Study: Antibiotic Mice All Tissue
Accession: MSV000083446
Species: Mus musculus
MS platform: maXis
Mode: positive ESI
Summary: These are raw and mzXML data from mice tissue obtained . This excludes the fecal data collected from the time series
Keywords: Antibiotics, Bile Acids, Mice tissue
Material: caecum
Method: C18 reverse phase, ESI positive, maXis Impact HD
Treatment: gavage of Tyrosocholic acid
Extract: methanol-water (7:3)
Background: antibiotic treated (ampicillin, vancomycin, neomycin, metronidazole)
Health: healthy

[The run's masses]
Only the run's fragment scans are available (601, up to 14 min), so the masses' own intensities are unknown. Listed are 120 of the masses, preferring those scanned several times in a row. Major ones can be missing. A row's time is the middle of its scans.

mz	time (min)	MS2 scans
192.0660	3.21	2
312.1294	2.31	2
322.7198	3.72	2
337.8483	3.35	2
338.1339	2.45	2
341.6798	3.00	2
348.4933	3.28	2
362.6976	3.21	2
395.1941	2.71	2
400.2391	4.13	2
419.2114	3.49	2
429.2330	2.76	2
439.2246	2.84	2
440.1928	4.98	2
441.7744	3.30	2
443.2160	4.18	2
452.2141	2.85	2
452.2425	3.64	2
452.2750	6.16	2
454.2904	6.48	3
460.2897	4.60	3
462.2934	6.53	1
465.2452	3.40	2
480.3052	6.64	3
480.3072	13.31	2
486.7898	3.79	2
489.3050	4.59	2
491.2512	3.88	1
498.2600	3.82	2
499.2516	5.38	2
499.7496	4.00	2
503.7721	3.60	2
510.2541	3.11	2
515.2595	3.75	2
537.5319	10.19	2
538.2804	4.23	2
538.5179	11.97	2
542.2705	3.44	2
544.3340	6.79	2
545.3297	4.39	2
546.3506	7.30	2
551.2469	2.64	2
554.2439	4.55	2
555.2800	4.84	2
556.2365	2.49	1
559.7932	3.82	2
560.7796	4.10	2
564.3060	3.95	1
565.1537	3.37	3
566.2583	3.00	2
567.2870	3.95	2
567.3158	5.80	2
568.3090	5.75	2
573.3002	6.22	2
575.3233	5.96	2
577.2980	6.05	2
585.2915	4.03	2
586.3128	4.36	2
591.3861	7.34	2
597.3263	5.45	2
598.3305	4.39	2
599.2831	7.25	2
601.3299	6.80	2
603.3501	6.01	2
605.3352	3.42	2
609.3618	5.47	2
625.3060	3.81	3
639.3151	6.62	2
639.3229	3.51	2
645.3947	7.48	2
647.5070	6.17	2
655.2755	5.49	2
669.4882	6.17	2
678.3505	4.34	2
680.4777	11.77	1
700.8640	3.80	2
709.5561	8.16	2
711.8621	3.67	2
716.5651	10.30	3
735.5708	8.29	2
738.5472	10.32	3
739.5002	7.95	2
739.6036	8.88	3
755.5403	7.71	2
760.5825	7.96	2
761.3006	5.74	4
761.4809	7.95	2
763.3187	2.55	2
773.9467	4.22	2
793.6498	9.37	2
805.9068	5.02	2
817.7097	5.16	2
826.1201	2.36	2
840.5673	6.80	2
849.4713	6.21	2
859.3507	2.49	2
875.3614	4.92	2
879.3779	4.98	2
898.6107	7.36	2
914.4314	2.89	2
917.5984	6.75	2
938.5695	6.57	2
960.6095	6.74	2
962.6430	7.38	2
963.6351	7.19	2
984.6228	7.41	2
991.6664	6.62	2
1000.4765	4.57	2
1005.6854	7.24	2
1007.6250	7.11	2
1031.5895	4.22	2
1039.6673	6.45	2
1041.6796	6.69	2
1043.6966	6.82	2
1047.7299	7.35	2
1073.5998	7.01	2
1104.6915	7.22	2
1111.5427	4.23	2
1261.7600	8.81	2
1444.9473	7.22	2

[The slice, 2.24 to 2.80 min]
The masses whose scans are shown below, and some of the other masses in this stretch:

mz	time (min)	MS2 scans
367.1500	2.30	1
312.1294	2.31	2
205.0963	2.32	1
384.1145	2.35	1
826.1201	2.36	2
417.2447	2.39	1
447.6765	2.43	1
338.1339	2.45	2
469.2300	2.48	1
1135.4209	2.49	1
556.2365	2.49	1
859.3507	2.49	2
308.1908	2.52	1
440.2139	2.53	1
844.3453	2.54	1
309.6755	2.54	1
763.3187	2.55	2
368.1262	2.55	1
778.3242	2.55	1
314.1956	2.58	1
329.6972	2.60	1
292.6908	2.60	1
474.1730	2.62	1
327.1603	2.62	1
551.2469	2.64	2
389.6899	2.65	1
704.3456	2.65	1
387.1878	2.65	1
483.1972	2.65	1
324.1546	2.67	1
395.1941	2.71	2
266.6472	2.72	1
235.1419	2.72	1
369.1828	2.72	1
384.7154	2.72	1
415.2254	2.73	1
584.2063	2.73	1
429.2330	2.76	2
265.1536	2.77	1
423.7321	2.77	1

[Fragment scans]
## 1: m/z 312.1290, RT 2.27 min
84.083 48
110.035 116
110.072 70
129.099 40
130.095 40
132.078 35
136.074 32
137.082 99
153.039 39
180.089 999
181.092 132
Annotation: [M+H]+ of C12H17N5O5, probably N2,N2-Dimethylguanosine, CN(C)c1nc2c(ncn2C2OC(CO)C(O)C2O)c(=O)[nH]1.
Fragment ions: m/z 110.035 C4H4N3O+ | m/z 110.072 C5H8N3+ | m/z 137.082 C6H9N4+
Possible structures for C12H17N5O5 [M+H]+ (probability): N2,N2-Dimethylguanosine, CN(C)c1nc2c(ncn2C2OC(CO)C(O)C2O)c(=O)[nH]1 (83%) | not listed (17%)

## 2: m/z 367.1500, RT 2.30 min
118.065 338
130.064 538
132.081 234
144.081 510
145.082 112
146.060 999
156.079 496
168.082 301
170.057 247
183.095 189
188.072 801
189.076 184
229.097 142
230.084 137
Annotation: Likely 1-beta-D-Glucopyranosyl-L-tryptophan, NC(Cc1cn(C2OC(CO)C(O)C(O)C2O)c2ccccc12)C(=O)O or a close isomer (C17H22N2O7, [M+H]+).
Fragment ions: m/z 118.065 C8H8N+ | m/z 130.064 C9H8N+ | m/z 132.081 C9H10N+ | m/z 144.081 C10H10N+ | m/z 146.060 C9H8NO+ | m/z 170.057 C8H10O4+• | m/z 229.097 C13H13N2O2+ | m/z 230.084 C16H10N2+•
Possible structures for C17H22N2O7 [M+H]+ (probability): 1-beta-D-Glucopyranosyl-L-tryptophan, NC(Cc1cn(C2OC(CO)C(O)C(O)C2O)c2ccccc12)C(=O)O (33%) | Tryptophan 2-C-mannoside, NC(Cc1c(C2OC(CO)C(O)C(O)C2O)[nH]c2ccccc12)C(=O)O (25%) | NC(Cc1c[nH]c2ccccc12)C(=O)OC1C(O)OC(CO)C(O)C1O (5%) | O=C(O)C(Cc1c[nH]c2ccccc12)NC1OC(CO)C(O)C(O)C1O (3%) | not listed (34%)

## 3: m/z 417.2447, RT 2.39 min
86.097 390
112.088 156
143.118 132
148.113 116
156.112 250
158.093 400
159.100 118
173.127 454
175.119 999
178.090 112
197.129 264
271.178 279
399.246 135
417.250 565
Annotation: Low-mass fragments fit 86.097 C5H12N+. Possible markers: 86.097 (leucine or isoleucine immonium).

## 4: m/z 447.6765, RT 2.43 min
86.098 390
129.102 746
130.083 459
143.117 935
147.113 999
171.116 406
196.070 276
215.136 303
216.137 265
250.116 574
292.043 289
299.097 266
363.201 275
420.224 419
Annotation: Not annotated.

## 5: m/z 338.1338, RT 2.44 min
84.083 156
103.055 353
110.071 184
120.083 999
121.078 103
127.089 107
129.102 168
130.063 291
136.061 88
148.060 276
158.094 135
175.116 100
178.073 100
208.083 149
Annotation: Low-mass fragments fit 103.055 C8H7+.

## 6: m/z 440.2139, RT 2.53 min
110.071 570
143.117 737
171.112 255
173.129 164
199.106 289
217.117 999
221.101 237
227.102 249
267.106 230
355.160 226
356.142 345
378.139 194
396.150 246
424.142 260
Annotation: No annotation.

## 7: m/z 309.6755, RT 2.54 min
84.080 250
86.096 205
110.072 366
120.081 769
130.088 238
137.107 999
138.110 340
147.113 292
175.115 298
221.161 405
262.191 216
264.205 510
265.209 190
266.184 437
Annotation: Low-mass fragments fit 86.096 C5H12N+, 84.080 C5H10N+. Possible markers: 86.096 (leucine or isoleucine immonium), 84.080 (lysine or pipecolate immonium).

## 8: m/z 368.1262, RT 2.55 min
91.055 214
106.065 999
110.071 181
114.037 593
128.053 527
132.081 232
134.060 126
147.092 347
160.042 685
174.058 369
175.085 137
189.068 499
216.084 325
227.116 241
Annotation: Ion C16H22N3O5S+, likely [M+H]+ of C16H21N3O5S; structure open.
Fragment ions: m/z 91.055 C7H7+ | m/z 106.065 C7H8N+ | m/z 110.071 C5H8N3+ | m/z 114.037 C5H8NS+ | m/z 128.053 C6H10NS+ | m/z 132.081 C9H10N+ | m/z 134.060 C8H8NO+ | m/z 147.092 C9H11N2+ | m/z 160.042 C6H10NO2S+ | m/z 174.058 C7H12NO2S+ | m/z 216.084 C13H14NS+ | m/z 227.116 C14H15N2O+
Possible structures for C16H21N3O5S [M+H]+ (probability): CC1(C)SC(C(NC(=O)C(N)c2ccccc2)C(=O)O)NC1C(=O)O (47%) | not listed (53%)

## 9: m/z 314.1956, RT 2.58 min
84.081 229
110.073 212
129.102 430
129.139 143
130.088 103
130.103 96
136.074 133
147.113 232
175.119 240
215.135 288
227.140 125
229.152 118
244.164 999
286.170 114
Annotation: Low-mass fragments fit 129.139 C7H17N2+, 84.081 C5H10N+. Possible markers: 84.081 (lysine or pipecolate immonium).

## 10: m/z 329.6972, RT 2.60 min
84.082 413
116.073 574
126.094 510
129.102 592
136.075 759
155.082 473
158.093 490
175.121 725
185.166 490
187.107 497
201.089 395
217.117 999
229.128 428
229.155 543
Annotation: Unassigned.

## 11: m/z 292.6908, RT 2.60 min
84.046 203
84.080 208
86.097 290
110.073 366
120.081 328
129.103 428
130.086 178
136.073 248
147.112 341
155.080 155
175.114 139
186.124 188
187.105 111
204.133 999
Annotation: Low-mass fragments fit 86.097 C5H12N+, 84.080 C5H10N+. Possible markers: 86.097 (leucine or isoleucine immonium), 84.080 (lysine or pipecolate immonium).

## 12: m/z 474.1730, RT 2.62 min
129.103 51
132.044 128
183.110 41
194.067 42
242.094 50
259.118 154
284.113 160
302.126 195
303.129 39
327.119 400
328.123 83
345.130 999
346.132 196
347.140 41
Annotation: [M+H]+ of C20H23N7O7, probably Folinic acid, Nc1nc(=O)c2c([nH]1)NCC(CNc1ccc(C(=O)NC(CCC(=O)O)C(=O)O)cc1)N2C=O.
Fragment ions: m/z 132.044 C8H6NO+ | m/z 194.067 C7H8N5O2+ from *C1CNc2[nH]c(N)nc(=O)c2N1C=O | m/z 345.130 C15H17N6O4+
Possible structures for C20H23N7O7 [M+H]+ (probability): Folinic acid, Nc1nc(=O)c2c([nH]1)NCC(CNc1ccc(C(=O)NC(CCC(=O)O)C(=O)O)cc1)N2C=O (73%) | CN1C(=O)c2nc(N)nc(=O)n2CC1CNc1ccc(C(=O)NC(CCC(=O)O)C(=O)O)cc1 (5%) | 10-Formyltetrahydrofolate, Nc1nc2c(c(=O)[nH]1)NC(CN(C=O)c1ccc(C(=O)NC(CCC(=O)O)C(=O)O)cc1)CN2 (3%) | not listed (19%)

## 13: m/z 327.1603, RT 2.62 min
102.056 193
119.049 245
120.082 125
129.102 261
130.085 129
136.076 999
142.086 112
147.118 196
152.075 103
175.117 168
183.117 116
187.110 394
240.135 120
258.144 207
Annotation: Low-mass fragments fit 147.118 C11H15+, 136.076 C8H10NO+. Possible markers: 136.076 (tyrosine immonium).

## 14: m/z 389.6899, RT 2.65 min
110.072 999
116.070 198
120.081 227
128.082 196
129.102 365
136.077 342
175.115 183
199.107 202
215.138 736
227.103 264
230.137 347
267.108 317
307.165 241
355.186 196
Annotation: Low-mass fragments fit 116.070 C5H10NO2+.

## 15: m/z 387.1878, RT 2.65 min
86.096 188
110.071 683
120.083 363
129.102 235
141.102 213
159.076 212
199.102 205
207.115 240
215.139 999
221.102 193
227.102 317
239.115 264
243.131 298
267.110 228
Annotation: Low-mass fragments fit 86.096 C5H12N+. Possible markers: 86.096 (leucine or isoleucine immonium).

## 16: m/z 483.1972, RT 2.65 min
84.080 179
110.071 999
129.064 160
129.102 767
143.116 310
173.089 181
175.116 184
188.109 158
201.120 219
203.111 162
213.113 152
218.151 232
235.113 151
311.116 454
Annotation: Low-mass fragments fit 84.080 C5H10N+. Possible markers: 84.080 (lysine or pipecolate immonium).

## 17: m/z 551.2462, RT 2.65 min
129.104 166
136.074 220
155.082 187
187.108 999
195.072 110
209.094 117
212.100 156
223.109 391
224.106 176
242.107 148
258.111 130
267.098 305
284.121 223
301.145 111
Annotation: Ion C24H35N6O9+, likely [M+H]+ of C24H34N6O9; structure open. This scan alone may not settle the call.
Fragment ions: m/z 136.074 C8H10NO+ | m/z 155.082 C7H11N2O2+ | m/z 187.108 C8H15N2O3+ | m/z 195.072 C4H11N4O5+ | m/z 223.109 C11H15N2O3+ | m/z 224.106 C15H14NO+ | m/z 242.107 C5H16N5O6+ | m/z 258.111 C15H16NO3+
Possible structures for C24H34N6O9 [M+H]+ (probability): CC(NC(=O)C1CCCN1C(=O)C(CC(N)=O)NC(=O)C(Cc1ccc(O)cc1)NC(=O)C(N)CO)C(=O)O (in silico) (19%) | not listed (81%)

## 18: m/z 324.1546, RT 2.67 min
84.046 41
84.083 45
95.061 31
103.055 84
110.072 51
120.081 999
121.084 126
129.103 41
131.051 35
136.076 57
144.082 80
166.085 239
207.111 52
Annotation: Likely Ala-Ser-Phe, CC(N)C(=O)NC(CO)C(=O)NC(Cc1ccccc1)C(=O)O or a close isomer (C15H21N3O5, [M+H]+).
Fragment ions: m/z 103.055 C8H7+ | m/z 129.103 C6H13N2O+ | m/z 136.076 C8H10NO+ | m/z 166.085 C9H12NO2+ | m/z 207.111 C11H15N2O2+

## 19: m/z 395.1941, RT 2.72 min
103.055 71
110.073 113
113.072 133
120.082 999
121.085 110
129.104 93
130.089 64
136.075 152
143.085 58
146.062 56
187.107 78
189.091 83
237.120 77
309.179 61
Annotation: Low-mass fragments fit 143.085 C11H11+, 113.072 C5H9N2O+, 103.055 C8H7+.

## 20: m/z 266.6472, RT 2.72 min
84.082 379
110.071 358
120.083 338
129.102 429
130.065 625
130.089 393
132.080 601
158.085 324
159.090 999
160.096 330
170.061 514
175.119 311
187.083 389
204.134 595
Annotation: No annotation.

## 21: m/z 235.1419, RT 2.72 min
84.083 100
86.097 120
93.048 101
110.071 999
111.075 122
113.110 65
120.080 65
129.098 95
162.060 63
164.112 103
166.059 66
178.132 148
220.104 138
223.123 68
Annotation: Low-mass fragments fit 86.097 C5H12N+. Formula candidates: C13H19N2O2+ 0.10.

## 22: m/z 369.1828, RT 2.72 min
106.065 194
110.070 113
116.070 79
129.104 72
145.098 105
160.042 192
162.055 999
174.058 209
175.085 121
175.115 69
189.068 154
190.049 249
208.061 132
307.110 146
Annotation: Low-mass fragments fit 116.070 C5H10NO2+, 106.065 C7H8N+. Formula candidates: C18H29N2O4S+ 0.25.

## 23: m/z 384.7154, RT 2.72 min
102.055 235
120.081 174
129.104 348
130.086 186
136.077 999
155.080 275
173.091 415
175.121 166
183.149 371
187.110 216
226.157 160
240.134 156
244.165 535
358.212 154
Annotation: Low-mass fragments fit 102.055 C4H8NO2+.

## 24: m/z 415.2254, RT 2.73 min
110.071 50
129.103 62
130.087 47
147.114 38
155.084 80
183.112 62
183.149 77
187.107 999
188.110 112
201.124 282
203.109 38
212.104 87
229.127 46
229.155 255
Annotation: Low-mass fragments fit 129.103 C6H13N2O+. Formula candidates: C20H35N2O5S+ 0.13.

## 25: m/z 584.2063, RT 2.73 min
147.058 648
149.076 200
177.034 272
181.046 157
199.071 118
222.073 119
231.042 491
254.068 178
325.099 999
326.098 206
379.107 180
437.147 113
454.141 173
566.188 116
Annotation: Best ion formula, uncertain: C21H38N5O10S2+.
Fragment ions: m/z 147.058 C5H11N2OS+ | m/z 181.046 C5H13N2OS2+ | m/z 199.071 C8H11N2O4+ | m/z 222.073 C7H16N3OS2+

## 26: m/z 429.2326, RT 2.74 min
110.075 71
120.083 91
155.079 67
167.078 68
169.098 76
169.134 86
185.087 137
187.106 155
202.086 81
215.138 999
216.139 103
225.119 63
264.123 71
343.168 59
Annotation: Best ion formula, uncertain: C19H33N4O7+. This scan alone may not settle the call.
Fragment ions: m/z 187.106 C8H15N2O3+ | m/z 202.086 C12H12NO2+ | m/z 215.138 C10H19N2O3+ | m/z 225.119 C6H17N4O5+ | m/z 264.123 C14H18NO4+

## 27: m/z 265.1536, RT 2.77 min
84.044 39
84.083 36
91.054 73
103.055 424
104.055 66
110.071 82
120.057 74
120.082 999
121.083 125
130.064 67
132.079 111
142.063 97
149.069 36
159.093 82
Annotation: [M+H]+ of C14H20N2O3; a weak lead is Phenylalanylvaline, CC(C)C(NC(=O)C(N)Cc1ccccc1)C(=O)O or something close to it.

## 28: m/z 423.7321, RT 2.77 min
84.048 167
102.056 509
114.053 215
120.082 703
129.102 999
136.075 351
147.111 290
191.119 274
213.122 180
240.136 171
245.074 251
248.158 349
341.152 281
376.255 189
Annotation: Low-mass fragments fit 147.111 C6H15N2O2+.

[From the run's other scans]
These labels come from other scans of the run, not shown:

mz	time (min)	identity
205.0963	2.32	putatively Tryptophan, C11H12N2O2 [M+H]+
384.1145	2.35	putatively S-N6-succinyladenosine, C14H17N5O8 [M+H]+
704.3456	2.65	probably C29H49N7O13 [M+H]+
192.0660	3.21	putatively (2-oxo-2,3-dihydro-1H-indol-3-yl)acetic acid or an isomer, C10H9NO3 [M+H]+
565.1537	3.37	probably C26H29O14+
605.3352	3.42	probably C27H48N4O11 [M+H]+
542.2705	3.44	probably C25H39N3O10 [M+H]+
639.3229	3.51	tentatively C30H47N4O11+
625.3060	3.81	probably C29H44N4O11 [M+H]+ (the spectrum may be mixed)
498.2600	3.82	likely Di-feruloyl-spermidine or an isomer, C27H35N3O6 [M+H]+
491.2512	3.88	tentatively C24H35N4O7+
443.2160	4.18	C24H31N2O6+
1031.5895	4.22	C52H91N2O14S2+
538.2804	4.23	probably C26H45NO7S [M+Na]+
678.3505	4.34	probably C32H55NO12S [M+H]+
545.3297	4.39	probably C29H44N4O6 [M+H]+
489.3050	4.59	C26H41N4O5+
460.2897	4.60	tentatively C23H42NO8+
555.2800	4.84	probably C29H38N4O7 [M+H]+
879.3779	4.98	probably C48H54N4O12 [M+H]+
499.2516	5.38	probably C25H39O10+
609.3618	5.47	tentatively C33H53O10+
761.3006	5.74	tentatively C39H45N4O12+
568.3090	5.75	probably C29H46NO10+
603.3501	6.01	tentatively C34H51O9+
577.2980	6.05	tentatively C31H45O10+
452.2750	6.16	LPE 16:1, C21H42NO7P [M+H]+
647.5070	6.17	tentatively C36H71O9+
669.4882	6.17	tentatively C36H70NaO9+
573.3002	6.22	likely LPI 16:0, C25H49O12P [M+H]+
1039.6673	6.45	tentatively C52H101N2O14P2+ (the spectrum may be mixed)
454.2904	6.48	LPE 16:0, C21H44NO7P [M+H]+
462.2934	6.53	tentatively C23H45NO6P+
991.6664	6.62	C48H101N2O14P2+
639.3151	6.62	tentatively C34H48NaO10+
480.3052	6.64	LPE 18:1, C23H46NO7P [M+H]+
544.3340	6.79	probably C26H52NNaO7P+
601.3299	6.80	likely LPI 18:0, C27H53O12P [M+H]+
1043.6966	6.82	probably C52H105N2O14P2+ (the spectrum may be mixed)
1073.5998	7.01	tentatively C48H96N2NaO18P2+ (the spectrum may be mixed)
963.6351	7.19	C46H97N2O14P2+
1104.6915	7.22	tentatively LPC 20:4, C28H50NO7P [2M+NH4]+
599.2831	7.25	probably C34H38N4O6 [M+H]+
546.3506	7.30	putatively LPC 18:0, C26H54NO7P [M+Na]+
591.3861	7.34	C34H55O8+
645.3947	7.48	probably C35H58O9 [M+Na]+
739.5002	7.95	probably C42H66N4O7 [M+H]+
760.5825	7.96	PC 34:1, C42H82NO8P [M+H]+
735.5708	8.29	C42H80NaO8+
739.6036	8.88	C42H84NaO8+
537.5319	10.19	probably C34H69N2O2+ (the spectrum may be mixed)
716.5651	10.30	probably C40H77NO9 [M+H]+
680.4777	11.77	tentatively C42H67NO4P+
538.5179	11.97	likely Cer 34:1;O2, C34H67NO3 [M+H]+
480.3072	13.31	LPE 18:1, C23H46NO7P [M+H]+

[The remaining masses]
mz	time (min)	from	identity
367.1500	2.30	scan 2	likely 1-beta-D-Glucopyranosyl-L-tryptophan or an isomer, C17H22N2O7 [M+H]+
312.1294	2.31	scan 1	likely N2,N2-Dimethylguanosine, C12H17N5O5 [M+H]+
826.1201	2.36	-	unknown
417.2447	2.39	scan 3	unknown
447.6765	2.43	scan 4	unknown
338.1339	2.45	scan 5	unknown
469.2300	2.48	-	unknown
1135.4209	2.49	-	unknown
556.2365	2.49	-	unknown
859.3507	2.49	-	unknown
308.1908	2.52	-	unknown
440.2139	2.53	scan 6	unknown
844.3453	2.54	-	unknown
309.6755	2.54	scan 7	unknown
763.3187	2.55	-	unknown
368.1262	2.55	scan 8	probably C16H21N3O5S [M+H]+
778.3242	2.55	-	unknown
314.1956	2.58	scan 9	unknown
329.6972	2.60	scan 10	unknown
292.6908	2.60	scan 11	unknown
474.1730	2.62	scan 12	likely Folinic acid, C20H23N7O7 [M+H]+
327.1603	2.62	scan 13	unknown
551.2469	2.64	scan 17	probably C24H34N6O9 [M+H]+
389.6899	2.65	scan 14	unknown
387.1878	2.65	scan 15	unknown
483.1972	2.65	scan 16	unknown
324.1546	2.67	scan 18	likely Ala-Ser-Phe or an isomer, C15H21N3O5 [M+H]+
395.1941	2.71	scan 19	unknown
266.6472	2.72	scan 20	unknown
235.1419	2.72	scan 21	unknown
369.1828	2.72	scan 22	unknown
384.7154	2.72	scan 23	unknown
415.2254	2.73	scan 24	unknown
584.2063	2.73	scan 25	tentatively C21H38N5O10S2+
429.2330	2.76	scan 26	tentatively C19H33N4O7+
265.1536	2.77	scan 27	tentatively Phenylalanylvaline or an isomer, C14H20N2O3 [M+H]+
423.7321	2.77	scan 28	unknown
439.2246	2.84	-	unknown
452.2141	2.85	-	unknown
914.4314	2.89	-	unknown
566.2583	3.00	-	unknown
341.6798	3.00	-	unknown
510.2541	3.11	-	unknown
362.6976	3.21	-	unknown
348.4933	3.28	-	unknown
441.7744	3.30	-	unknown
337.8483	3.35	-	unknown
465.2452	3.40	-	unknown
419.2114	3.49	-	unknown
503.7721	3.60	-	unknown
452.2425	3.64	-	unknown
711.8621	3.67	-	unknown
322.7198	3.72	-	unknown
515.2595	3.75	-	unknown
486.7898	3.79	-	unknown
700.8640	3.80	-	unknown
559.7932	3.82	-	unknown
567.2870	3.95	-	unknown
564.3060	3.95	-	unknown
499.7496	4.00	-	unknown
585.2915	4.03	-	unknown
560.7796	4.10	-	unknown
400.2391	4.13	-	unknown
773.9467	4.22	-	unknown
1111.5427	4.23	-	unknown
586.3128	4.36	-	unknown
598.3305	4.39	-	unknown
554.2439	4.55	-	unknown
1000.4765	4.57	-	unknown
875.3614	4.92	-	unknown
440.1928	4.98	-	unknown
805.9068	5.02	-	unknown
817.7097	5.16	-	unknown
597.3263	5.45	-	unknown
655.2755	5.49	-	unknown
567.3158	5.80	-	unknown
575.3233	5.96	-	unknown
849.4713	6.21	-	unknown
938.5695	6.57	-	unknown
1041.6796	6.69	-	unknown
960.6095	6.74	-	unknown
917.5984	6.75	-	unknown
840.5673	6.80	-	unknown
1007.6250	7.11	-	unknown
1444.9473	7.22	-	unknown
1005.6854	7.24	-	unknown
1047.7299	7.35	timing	probably [2M+H]+ of the molecule that gives 546.3506 (putatively LPC 18:0)
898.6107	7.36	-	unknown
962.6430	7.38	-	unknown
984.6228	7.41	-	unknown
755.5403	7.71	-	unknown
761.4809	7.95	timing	probably [M+Na]+ of the molecule that gives 739.5002 (C42H66N4O7)
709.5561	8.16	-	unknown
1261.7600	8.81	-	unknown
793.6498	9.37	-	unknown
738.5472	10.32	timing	probably [M+Na]+ of the molecule that gives 716.5651 (C40H77NO9)

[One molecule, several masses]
- At 7.30 min, 2 masses probably come from one molecule, putatively LPC 18:0 (C26H54NO7P): 546.3506 [M+Na]+ and 1047.7299 [2M+H]+.
- At 7.95 min, 2 masses probably come from one molecule, C42H66N4O7: 739.5002 [M+H]+ and 761.4809 [M+Na]+.
- At 10.30 min, 2 masses probably come from one molecule, C40H77NO9: 716.5651 [M+H]+ and 738.5472 [M+Na]+.